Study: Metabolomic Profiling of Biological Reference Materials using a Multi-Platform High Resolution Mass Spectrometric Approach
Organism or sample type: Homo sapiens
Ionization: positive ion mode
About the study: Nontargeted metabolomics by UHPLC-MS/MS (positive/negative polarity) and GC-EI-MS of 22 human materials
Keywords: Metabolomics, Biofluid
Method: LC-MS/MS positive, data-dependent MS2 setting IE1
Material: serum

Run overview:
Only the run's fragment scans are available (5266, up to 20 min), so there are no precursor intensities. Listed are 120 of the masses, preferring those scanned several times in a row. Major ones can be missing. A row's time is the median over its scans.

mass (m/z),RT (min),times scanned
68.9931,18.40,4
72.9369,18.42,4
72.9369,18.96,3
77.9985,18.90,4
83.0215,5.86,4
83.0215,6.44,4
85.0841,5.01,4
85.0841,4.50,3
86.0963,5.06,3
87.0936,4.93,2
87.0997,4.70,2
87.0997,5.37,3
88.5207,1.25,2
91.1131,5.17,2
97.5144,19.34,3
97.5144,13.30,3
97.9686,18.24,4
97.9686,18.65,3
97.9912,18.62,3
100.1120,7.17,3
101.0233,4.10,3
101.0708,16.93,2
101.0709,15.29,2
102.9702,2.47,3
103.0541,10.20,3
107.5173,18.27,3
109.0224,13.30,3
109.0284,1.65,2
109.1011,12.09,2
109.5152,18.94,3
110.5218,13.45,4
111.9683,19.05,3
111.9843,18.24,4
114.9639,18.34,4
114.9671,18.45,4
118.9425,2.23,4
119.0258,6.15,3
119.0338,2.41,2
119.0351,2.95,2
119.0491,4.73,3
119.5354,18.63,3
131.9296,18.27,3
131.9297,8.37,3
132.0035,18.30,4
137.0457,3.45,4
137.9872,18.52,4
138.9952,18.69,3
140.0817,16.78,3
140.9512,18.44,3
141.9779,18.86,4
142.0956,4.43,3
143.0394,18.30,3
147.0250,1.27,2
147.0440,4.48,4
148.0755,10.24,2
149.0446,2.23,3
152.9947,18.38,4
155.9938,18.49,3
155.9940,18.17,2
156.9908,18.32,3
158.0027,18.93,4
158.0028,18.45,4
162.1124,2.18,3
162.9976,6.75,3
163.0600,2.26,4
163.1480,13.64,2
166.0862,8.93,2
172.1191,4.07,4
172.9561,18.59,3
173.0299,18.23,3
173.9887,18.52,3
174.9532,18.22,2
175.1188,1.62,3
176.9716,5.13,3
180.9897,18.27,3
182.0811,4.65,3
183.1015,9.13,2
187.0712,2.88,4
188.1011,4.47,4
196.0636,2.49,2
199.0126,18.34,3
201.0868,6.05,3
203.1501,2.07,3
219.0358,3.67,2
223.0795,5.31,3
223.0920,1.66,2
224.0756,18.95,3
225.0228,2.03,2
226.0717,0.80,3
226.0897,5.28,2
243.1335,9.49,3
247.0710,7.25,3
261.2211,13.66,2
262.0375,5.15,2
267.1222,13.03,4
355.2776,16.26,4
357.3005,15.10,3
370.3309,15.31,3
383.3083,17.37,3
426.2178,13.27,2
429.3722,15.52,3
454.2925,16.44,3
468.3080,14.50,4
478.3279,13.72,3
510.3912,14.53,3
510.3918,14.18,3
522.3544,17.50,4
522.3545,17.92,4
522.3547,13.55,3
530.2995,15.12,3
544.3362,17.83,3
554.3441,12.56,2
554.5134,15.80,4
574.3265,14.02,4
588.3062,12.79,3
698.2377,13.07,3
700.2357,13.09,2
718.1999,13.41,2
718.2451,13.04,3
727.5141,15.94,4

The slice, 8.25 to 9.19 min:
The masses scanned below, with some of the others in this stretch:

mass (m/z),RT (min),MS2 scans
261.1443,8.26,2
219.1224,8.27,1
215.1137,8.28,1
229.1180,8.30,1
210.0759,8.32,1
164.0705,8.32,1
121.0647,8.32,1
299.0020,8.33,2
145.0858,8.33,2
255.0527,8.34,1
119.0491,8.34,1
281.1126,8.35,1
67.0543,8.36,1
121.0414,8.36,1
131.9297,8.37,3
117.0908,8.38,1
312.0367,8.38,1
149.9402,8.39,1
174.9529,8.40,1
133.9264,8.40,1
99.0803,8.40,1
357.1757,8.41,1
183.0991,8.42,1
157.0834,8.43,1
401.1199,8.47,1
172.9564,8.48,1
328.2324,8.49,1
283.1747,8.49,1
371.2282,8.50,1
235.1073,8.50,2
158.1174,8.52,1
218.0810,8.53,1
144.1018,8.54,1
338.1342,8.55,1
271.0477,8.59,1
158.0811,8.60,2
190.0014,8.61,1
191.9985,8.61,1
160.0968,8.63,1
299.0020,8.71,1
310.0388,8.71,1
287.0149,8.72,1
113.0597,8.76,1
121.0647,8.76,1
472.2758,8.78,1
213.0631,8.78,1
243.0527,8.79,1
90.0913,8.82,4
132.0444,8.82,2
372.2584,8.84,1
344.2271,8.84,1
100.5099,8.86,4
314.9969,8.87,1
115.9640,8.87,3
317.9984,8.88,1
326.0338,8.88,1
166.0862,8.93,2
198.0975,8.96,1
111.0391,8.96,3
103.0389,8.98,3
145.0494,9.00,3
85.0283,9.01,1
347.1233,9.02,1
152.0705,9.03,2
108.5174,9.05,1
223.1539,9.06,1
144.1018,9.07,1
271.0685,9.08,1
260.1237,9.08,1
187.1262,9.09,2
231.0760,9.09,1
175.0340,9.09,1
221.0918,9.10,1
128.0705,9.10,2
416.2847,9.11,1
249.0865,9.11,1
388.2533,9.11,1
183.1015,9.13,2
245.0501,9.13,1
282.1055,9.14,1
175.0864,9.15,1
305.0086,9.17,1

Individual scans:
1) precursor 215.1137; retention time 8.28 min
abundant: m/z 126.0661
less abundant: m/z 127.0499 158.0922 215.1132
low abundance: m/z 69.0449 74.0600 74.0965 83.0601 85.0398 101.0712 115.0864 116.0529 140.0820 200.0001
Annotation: C8H15N4O3+; most likely C8H14N4O3 as [M+H]+. No structure assigned. (p = 0.98).
Peaks: 74.0965 C4H12N+ | 115.0864 C5H11N2O+ | 126.0661 C5H8N3O+ | 127.0499 C5H7N2O2+ | 158.0922 C6H12N3O2+ | 215.1132 precursor

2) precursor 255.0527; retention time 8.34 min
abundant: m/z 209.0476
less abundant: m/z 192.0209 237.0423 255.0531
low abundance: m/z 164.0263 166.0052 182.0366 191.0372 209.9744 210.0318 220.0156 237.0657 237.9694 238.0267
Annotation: C11H12ClN2O3+; most likely C11H11ClN2O3 as [M+H]+. No structure assigned. (p = 0.92).
Peaks: 164.0263 C9H7ClN+ | 191.0372 C10H8ClN2+ | 192.0209 C10H7ClNO+ | 209.0476 C10H10ClN2O+ | 237.0423 C11H10ClN2O2+ | 238.0267 C11H9ClNO3+ | 255.0531 precursor
Possible structures for C11H11ClN2O3 [M+H]+ (probability): NC(CC1C(=O)Nc2cccc(Cl)c21)C(=O)O (in silico) (0.10) | NC(CC1C(=O)Nc2ccc(Cl)cc21)C(=O)O (in silico) (0.04) | not listed (0.86)

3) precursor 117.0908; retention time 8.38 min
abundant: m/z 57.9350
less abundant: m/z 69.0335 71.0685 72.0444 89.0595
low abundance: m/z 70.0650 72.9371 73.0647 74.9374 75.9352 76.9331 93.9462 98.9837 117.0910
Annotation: C6H13O2+; most likely C6H12O2 as [M+H]+. No structure assigned.

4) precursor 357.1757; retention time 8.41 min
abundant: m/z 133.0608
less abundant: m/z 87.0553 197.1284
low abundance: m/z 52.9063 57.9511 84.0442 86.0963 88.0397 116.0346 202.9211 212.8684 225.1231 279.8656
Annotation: C15H25N4O6+; most likely C15H24N4O6 as [M+H]+. No structure assigned. (p = 0.89).
Peaks: 86.0963 C5H12N+ | 87.0553 C3H7N2O+ | 133.0608 C4H9N2O3+ | 197.1284 C10H17N2O2+ | 225.1231 C11H17N2O3+
Possible structures for C15H24N4O6 [M+H]+ (probability): CC(C)CC(NC(=O)C1CCC(=O)N1)C(=O)NC(CC(N)=O)C(=O)O (in silico) (0.06) | CCC(C)C(NC(=O)C1CCC(=O)N1)C(=O)NC(CC(N)=O)C(=O)O (in silico) (0.05) | not listed (0.89)

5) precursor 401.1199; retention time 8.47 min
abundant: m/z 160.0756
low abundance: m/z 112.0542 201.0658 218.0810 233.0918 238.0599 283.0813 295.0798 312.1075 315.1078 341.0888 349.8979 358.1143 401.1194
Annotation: Mass differences fit HNCO to 358.1143.

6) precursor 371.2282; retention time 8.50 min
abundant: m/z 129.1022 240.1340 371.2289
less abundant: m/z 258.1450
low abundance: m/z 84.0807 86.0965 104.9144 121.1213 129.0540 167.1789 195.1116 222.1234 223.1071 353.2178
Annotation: Ion formula C17H31N4O5+; adduct and structure open. (p = 1.00).
Peaks: 84.0807 C5H10N+ | 86.0965 C5H12N+ | 129.1022 C6H13N2O+ | 222.1234 C11H16N3O2+ | 240.1340 C11H18N3O3+ | 258.1450 C11H20N3O4+ | 353.2178 C17H29N4O4+ | 371.2289 precursor
Possible structures (probability): Glu-Lys-Leu, CC(C)CC(NC(=O)C(CCCCN)NC(=O)C(N)CCC(=O)O)C(=O)O as [M+H-H2O]+ (0.06) | CC(C)CC(NC(=O)C(CCCCN)NC(=O)C1CCC(=O)N1)C(=O)O as [M+H]+ (in silico) (0.04) | Glu-Lys-Ile, CCC(C)C(NC(=O)C(CCCCN)NC(=O)C(N)CCC(=O)O)C(=O)O as [M+H-H2O]+ (0.04) | not listed (0.86)

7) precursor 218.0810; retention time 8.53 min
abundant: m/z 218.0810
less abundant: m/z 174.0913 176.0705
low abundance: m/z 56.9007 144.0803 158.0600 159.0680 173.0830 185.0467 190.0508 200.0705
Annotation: Ion formula C12H12NO3+; adduct and structure open. (p = 0.98).
Peaks: 158.0600 C10H8NO+ | 159.0680 C10H9NO+• | 173.0830 C11H11NO+• | 174.0913 C11H12NO+ | 176.0705 C10H10NO2+ | 185.0467 C11H7NO2+• | 200.0705 C12H10NO2+ | 218.0810 precursor

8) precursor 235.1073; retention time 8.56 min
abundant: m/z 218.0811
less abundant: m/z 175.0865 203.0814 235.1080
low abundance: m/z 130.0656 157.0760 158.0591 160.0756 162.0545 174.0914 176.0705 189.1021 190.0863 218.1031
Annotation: Ion formula C12H15N2O3+; adduct and structure open. (p = 1.00).
Peaks: 130.0656 C9H8N+ | 157.0760 C10H9N2+ | 162.0545 C9H8NO2+ | 174.0914 C11H12NO+ | 175.0865 C10H11N2O+ | 176.0705 C10H10NO2+ | 189.1021 C11H13N2O+ | 203.0814 C11H11N2O2+ | 218.0811 C12H12NO3+ | 235.1080 precursor

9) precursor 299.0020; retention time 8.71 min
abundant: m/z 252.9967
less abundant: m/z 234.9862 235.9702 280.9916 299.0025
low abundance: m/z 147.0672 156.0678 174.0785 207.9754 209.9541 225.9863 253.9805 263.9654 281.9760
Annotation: C11H12BrN2O3+; most likely C11H11BrN2O3 as [M+H]+. No structure assigned. (p = 0.98). Likely class: Indoles and derivatives.
Peaks: 207.9754 C9H7BrN+ | 234.9862 C10H8BrN2+ | 235.9702 C10H7BrNO+ | 252.9967 C10H10BrN2O+ | 280.9916 C11H10BrN2O2+ | 281.9760 C11H9BrNO3+ | 299.0025 precursor
Possible structures for C11H11BrN2O3 [M+H]+ (probability): NC(CC1C(=O)Nc2c(Br)cccc21)C(=O)O (0.16) | NC(CC1C(=O)Nc2ccc(Br)cc21)C(=O)O (in silico) (0.09) | NC(CC1C(=O)Nc2cc(Br)ccc21)C(=O)O (in silico) (0.03) | not listed (0.72)

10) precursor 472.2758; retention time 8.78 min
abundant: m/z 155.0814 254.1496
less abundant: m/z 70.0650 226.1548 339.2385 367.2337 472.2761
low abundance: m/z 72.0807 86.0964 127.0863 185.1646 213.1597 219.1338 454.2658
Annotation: C21H38N5O7+; most likely C21H37N5O7 as [M+H]+. No structure assigned. (p = 0.99). Likely class: Polypeptides.
Peaks: 70.0650 C4H8N+ | 72.0807 C4H10N+ | 86.0964 C5H12N+ | 155.0814 C7H11N2O2+ | 185.1646 C10H21N2O+ | 213.1597 C11H21N2O2+ | 219.1338 C9H19N2O4+ | 226.1548 C11H20N3O2+ | 254.1496 C12H20N3O3+ | 367.2337 C18H31N4O4+ | 472.2761 precursor
Possible structures for C21H37N5O7 [M+H]+ (probability): CCC(C)C(NC(=O)C(NC(=O)CNC(=O)C1CCCN1)C(C)C)C(=O)NC(CO)C(=O)O (in silico) (0.10) | CC(C)CC(NC(=O)C(NC(=O)CNC(=O)C1CCCN1)C(C)C)C(=O)NC(CO)C(=O)O (in silico) (0.04) | not listed (0.86)

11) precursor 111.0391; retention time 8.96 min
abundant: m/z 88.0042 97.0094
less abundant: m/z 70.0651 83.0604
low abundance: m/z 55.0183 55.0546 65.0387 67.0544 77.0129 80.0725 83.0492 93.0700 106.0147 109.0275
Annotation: Unknown.

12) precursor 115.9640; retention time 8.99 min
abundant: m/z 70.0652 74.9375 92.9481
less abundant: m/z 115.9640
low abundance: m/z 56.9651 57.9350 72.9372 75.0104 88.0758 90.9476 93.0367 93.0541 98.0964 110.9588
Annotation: Reads as nickel adduct ion (NiC2H4NO+). This scan alone may not settle the call. (p = 0.81)

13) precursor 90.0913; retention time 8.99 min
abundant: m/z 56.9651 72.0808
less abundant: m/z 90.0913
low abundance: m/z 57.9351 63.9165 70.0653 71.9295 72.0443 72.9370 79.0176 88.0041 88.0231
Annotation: Ion formula C4H12NO+; adduct and structure open. Much of the strong signal is not assigned to this ion.

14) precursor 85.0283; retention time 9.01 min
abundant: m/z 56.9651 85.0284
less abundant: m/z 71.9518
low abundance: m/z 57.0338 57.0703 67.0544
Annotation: C4H5O2+; most likely C4H4O2 as [M+H]+. No structure assigned.

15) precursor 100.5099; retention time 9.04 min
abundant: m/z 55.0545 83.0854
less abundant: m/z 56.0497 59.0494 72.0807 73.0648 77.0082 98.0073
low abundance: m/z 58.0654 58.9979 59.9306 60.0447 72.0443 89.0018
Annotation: No annotation.

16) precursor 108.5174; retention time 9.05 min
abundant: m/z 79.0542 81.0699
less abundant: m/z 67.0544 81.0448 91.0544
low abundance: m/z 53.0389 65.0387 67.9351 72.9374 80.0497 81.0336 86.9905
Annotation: No annotation.

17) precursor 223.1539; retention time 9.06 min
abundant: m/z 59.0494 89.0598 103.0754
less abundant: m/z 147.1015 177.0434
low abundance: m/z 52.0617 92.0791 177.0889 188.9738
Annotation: Tentatively Tetraglyme, COCCOCCOCCOCCOC or a related isomer (C10H22O5, [M+H]+). (p = 0.70). Likely class: Organooxygen compounds.
Peaks: 59.0494 C3H7O+ | 89.0598 C4H9O2+ | 103.0754 C5H11O2+ | 147.1015 C7H15O3+
Possible structures for C10H22O5 [M+H]+ (probability): Tetraglyme, COCCOCCOCCOCCOC (0.38) | CC(O)COC(C)COCCOCCO (in silico) (0.04) | not listed (0.58)

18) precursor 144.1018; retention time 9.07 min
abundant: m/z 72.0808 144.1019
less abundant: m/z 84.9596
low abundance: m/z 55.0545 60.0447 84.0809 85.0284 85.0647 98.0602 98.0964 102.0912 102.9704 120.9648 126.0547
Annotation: Ion formula C7H14NO2+; adduct and structure open. (p = 0.99).
Peaks: 55.0545 C4H7+ | 60.0447 C2H6NO+ | 72.0808 C4H10N+ | 84.0809 C5H10N+ | 85.0284 C4H5O2+ | 85.0647 C5H9O+ | 98.0602 C5H8NO+ | 98.0964 C6H12N+ | 102.0912 C5H12NO+ | 144.1019 precursor

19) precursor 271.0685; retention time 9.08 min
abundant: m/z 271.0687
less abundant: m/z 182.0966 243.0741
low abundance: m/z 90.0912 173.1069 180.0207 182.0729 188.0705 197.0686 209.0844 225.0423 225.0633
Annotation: Ion formula C12H12N2NaO4+; adduct and structure open. This ion alone may not settle the call.

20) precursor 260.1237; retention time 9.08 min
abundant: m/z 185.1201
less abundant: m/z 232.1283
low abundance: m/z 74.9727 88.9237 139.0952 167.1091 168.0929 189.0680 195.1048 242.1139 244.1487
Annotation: Mass differences fit H2O to 242.1139, CO to 232.1283.

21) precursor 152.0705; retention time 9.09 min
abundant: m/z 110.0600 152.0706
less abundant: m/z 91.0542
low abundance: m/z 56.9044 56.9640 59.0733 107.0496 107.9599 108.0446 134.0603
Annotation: Ion formula C8H10NO2+; adduct and structure open. (p = 1.00).
Peaks: 91.0542 C7H7+ | 107.0496 C7H7O+ | 108.0446 C6H6NO+ | 110.0600 C6H8NO+ | 134.0603 C8H8NO+ | 152.0706 precursor

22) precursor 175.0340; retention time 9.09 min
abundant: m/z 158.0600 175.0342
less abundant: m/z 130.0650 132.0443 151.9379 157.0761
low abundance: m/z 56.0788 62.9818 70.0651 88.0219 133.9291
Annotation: Likely inorganic or metal-containing ion. This scan alone may not settle the call. (p = 0.78)

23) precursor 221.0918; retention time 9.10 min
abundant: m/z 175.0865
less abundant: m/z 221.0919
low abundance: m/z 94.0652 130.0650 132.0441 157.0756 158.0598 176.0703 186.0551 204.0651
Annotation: Ion formula C11H13N2O3+; adduct and structure open. (p = 1.00). Likely class: Indoles and derivatives.
Peaks: 130.0650 C9H8N+ | 158.0598 C10H8NO+ | 175.0865 C10H11N2O+ | 204.0651 C11H10NO3+ | 221.0919 precursor

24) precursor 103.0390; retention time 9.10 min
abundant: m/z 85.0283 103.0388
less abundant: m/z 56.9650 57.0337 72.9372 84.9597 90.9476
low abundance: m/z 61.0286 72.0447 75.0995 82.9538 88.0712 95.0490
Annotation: C4H7O3+; most likely C4H6O3 as [M+H]+. No structure assigned.

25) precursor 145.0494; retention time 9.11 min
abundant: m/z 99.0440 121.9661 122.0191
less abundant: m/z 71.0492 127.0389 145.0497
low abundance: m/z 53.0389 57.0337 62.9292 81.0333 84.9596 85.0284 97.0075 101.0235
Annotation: Ion formula C6H9O4+; adduct and structure open. Much of the strong signal is not assigned to this ion.

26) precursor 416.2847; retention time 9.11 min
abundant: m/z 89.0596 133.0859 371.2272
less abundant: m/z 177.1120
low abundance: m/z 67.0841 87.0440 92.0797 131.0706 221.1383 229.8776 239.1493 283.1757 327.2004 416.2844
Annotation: C18H42NO9+; most likely C18H38O9 as [M+NH4]+. No structure assigned. (p = 0.84). Likely class: Organooxygen compounds.
Peaks: 89.0596 C4H9O2+ | 133.0859 C6H13O3+ | 177.1120 C8H17O4+ | 221.1383 C10H21O5+ | 283.1757 C12H27O7+ | 327.2004 C14H31O8+ | 371.2272 C16H35O9+ | 416.2844 precursor
Possible structures for C18H38O9 [M+NH4]+ (probability): 3,6,9,12,15,18,21,24-octaoxahexacosan-1-ol, CCOCCOCCOCCOCCOCCOCCOCCOCCO (0.41) | not listed (0.59)

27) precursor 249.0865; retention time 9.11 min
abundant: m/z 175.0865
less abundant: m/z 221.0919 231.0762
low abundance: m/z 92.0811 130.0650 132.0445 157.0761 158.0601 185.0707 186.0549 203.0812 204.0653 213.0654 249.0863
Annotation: C12H13N2O4+; most likely C12H12N2O4 as [M+H]+. No structure assigned. (p = 0.96).
Peaks: 130.0650 C9H8N+ | 158.0601 C10H8NO+ | 175.0865 C10H11N2O+ | 185.0707 C11H9N2O+ | 203.0812 C11H11N2O2+ | 221.0919 C11H13N2O3+ | 231.0762 C12H11N2O3+ | 249.0863 precursor
Possible structures for C12H12N2O4 [M+H]+ (probability): 2-formamido-3-(5-hydroxy-1H-indol-3-yl)propanoic acid, O=CNC(Cc1c[nH]c2ccc(O)cc12)C(=O)O (0.45) | O=CNC(CC1C(=O)Nc2ccccc21)C(=O)O (in silico) (0.03) | not listed (0.52)

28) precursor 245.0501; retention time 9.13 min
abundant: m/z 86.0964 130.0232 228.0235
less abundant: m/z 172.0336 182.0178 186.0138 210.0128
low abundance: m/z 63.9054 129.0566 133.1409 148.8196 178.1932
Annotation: Ion formula probably C10H12ClN2O3+. The selected precursor is its M+2 isotope peak.

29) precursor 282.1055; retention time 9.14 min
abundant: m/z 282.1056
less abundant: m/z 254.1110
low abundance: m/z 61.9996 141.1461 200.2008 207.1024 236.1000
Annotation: Mass differences fit CO to 254.1110, CH2O2 to 236.1000.

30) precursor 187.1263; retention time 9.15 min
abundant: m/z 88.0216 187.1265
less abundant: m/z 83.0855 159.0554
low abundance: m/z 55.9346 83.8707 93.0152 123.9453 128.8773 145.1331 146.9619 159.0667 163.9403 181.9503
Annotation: [M+H]+ of C9H18N2S; best candidate, uncertain: 3-cyclohexyl-1,1-dimethylthiourea, CN(C)C(=S)NC1CCCCC1. This scan alone may not settle the call. (p = 0.53).
Peaks: 83.0855 C6H11+ | 88.0216 C3H6NS+ | 187.1265 precursor
Possible structures for C9H18N2S [M+H]+ (probability): 3-cyclohexyl-1,1-dimethylthiourea, CN(C)C(=S)NC1CCCCC1 (0.53) | not listed (0.47)

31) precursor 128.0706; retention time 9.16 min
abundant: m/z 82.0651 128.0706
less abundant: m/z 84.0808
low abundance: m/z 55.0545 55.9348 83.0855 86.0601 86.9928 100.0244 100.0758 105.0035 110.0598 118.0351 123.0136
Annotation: Ion formula C6H10NO2+; adduct and structure open. (p = 1.00). Likely class: Carboxylic acids and derivatives.
Peaks: 55.0545 C4H7+ | 82.0651 C5H8N+ | 84.0808 C5H10N+ | 86.0601 C4H8NO+ | 100.0758 C5H10NO+ | 110.0598 C6H8NO+ | 128.0706 precursor

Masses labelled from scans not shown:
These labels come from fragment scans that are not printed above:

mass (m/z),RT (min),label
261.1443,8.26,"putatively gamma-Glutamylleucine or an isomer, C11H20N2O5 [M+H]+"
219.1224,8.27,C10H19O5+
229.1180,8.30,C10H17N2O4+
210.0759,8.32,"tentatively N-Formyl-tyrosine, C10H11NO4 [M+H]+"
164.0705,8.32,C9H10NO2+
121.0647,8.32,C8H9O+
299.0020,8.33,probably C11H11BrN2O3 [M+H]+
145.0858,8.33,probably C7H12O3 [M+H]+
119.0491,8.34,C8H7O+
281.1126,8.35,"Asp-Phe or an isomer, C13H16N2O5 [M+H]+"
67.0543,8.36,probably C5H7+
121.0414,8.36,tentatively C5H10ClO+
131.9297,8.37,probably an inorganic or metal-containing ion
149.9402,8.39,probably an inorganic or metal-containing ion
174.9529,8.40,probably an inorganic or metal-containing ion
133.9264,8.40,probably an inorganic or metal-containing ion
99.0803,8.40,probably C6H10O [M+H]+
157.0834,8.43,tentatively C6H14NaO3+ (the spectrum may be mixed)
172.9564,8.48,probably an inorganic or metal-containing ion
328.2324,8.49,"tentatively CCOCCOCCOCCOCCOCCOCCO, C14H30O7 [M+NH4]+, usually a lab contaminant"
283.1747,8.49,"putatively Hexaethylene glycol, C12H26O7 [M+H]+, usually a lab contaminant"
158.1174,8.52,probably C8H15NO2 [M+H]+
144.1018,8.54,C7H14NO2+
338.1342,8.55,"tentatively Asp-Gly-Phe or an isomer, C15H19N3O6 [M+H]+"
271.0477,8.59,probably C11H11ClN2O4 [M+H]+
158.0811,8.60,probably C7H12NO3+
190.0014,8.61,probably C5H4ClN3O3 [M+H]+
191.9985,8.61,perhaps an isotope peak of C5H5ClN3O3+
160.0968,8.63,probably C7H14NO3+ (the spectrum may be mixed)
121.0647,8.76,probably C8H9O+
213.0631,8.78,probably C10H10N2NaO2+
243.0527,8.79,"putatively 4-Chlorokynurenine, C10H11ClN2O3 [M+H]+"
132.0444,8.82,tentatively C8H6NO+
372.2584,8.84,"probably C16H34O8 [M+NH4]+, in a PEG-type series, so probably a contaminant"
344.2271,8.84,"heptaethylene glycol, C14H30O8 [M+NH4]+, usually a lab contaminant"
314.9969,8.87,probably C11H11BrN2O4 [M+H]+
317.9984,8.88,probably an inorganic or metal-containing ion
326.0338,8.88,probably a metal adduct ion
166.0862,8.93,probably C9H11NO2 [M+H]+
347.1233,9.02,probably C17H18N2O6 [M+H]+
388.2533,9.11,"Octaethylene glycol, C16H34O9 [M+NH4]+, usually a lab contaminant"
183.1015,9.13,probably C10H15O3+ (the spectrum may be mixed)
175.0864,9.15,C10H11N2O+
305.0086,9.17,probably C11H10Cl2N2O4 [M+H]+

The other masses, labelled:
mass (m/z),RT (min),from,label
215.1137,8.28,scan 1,probably C8H14N4O3 [M+H]+
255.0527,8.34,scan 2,probably C11H11ClN2O3 [M+H]+
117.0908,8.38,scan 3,probably C6H12O2 [M+H]+
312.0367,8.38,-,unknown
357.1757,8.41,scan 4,probably C15H24N4O6 [M+H]+
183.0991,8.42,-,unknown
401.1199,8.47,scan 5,unknown
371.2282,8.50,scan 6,C17H31N4O5+
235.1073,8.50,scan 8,C12H15N2O3+
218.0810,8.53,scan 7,C12H12NO3+
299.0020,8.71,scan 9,probably C11H11BrN2O3 [M+H]+
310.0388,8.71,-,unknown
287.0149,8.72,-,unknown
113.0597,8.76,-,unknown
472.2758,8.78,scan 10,probably C21H37N5O7 [M+H]+
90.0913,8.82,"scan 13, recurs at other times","probably C4H12NO+ (the spectrum may be mixed) (perhaps background, or a peak's tail)"
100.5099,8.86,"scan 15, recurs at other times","unknown (perhaps background, or a peak's tail)"
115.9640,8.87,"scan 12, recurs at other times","probably a nickel adduct ion (perhaps background, or a peak's tail)"
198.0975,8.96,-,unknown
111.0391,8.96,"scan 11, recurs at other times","unknown (perhaps background, or a peak's tail)"
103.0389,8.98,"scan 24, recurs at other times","probably C4H6O3 [M+H]+ (perhaps background, or a peak's tail)"
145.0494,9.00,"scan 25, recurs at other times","probably C6H9O4+ (the spectrum may be mixed) (perhaps background, or a peak's tail)"
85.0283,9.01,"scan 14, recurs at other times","probably C4H4O2 [M+H]+ (perhaps background, or a peak's tail)"
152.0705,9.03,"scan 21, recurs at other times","C8H10NO2+ (perhaps background, or a peak's tail)"
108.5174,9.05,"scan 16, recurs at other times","unknown (perhaps background, or a peak's tail)"
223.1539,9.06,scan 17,"tentatively Tetraglyme or an isomer, C10H22O5 [M+H]+, usually a lab contaminant"
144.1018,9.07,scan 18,C7H14NO2+
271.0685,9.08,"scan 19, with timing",probably [M+Na]+ of the molecule that gives 249.0865 (C12H12N2O4)
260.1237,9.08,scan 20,unknown
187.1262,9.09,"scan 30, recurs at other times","tentatively 3-cyclohexyl-1,1-dimethylthiourea, C9H18N2S [M+H]+ (perhaps background, or a peak's tail)"
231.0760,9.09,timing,probably [M+H-H2O]+ of the molecule that gives 249.0865 (C12H12N2O4)
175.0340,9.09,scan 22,probably an inorganic or metal-containing ion
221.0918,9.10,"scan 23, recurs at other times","C11H13N2O3+ (perhaps background, or a peak's tail)"
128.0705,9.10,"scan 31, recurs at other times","C6H10NO2+ (perhaps background, or a peak's tail)"
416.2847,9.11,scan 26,"probably C18H38O9 [M+NH4]+, in a PEG-type series, so probably a contaminant"
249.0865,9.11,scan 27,probably C12H12N2O4 [M+H]+
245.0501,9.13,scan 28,perhaps an isotope peak of C10H12ClN2O3+
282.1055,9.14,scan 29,unknown

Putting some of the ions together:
- At 9.11 min, 3 masses probably come from one molecule, C12H12N2O4: 249.0865 [M+H]+, 271.0685 [M+Na]+ and 231.0760 [M+H-H2O]+.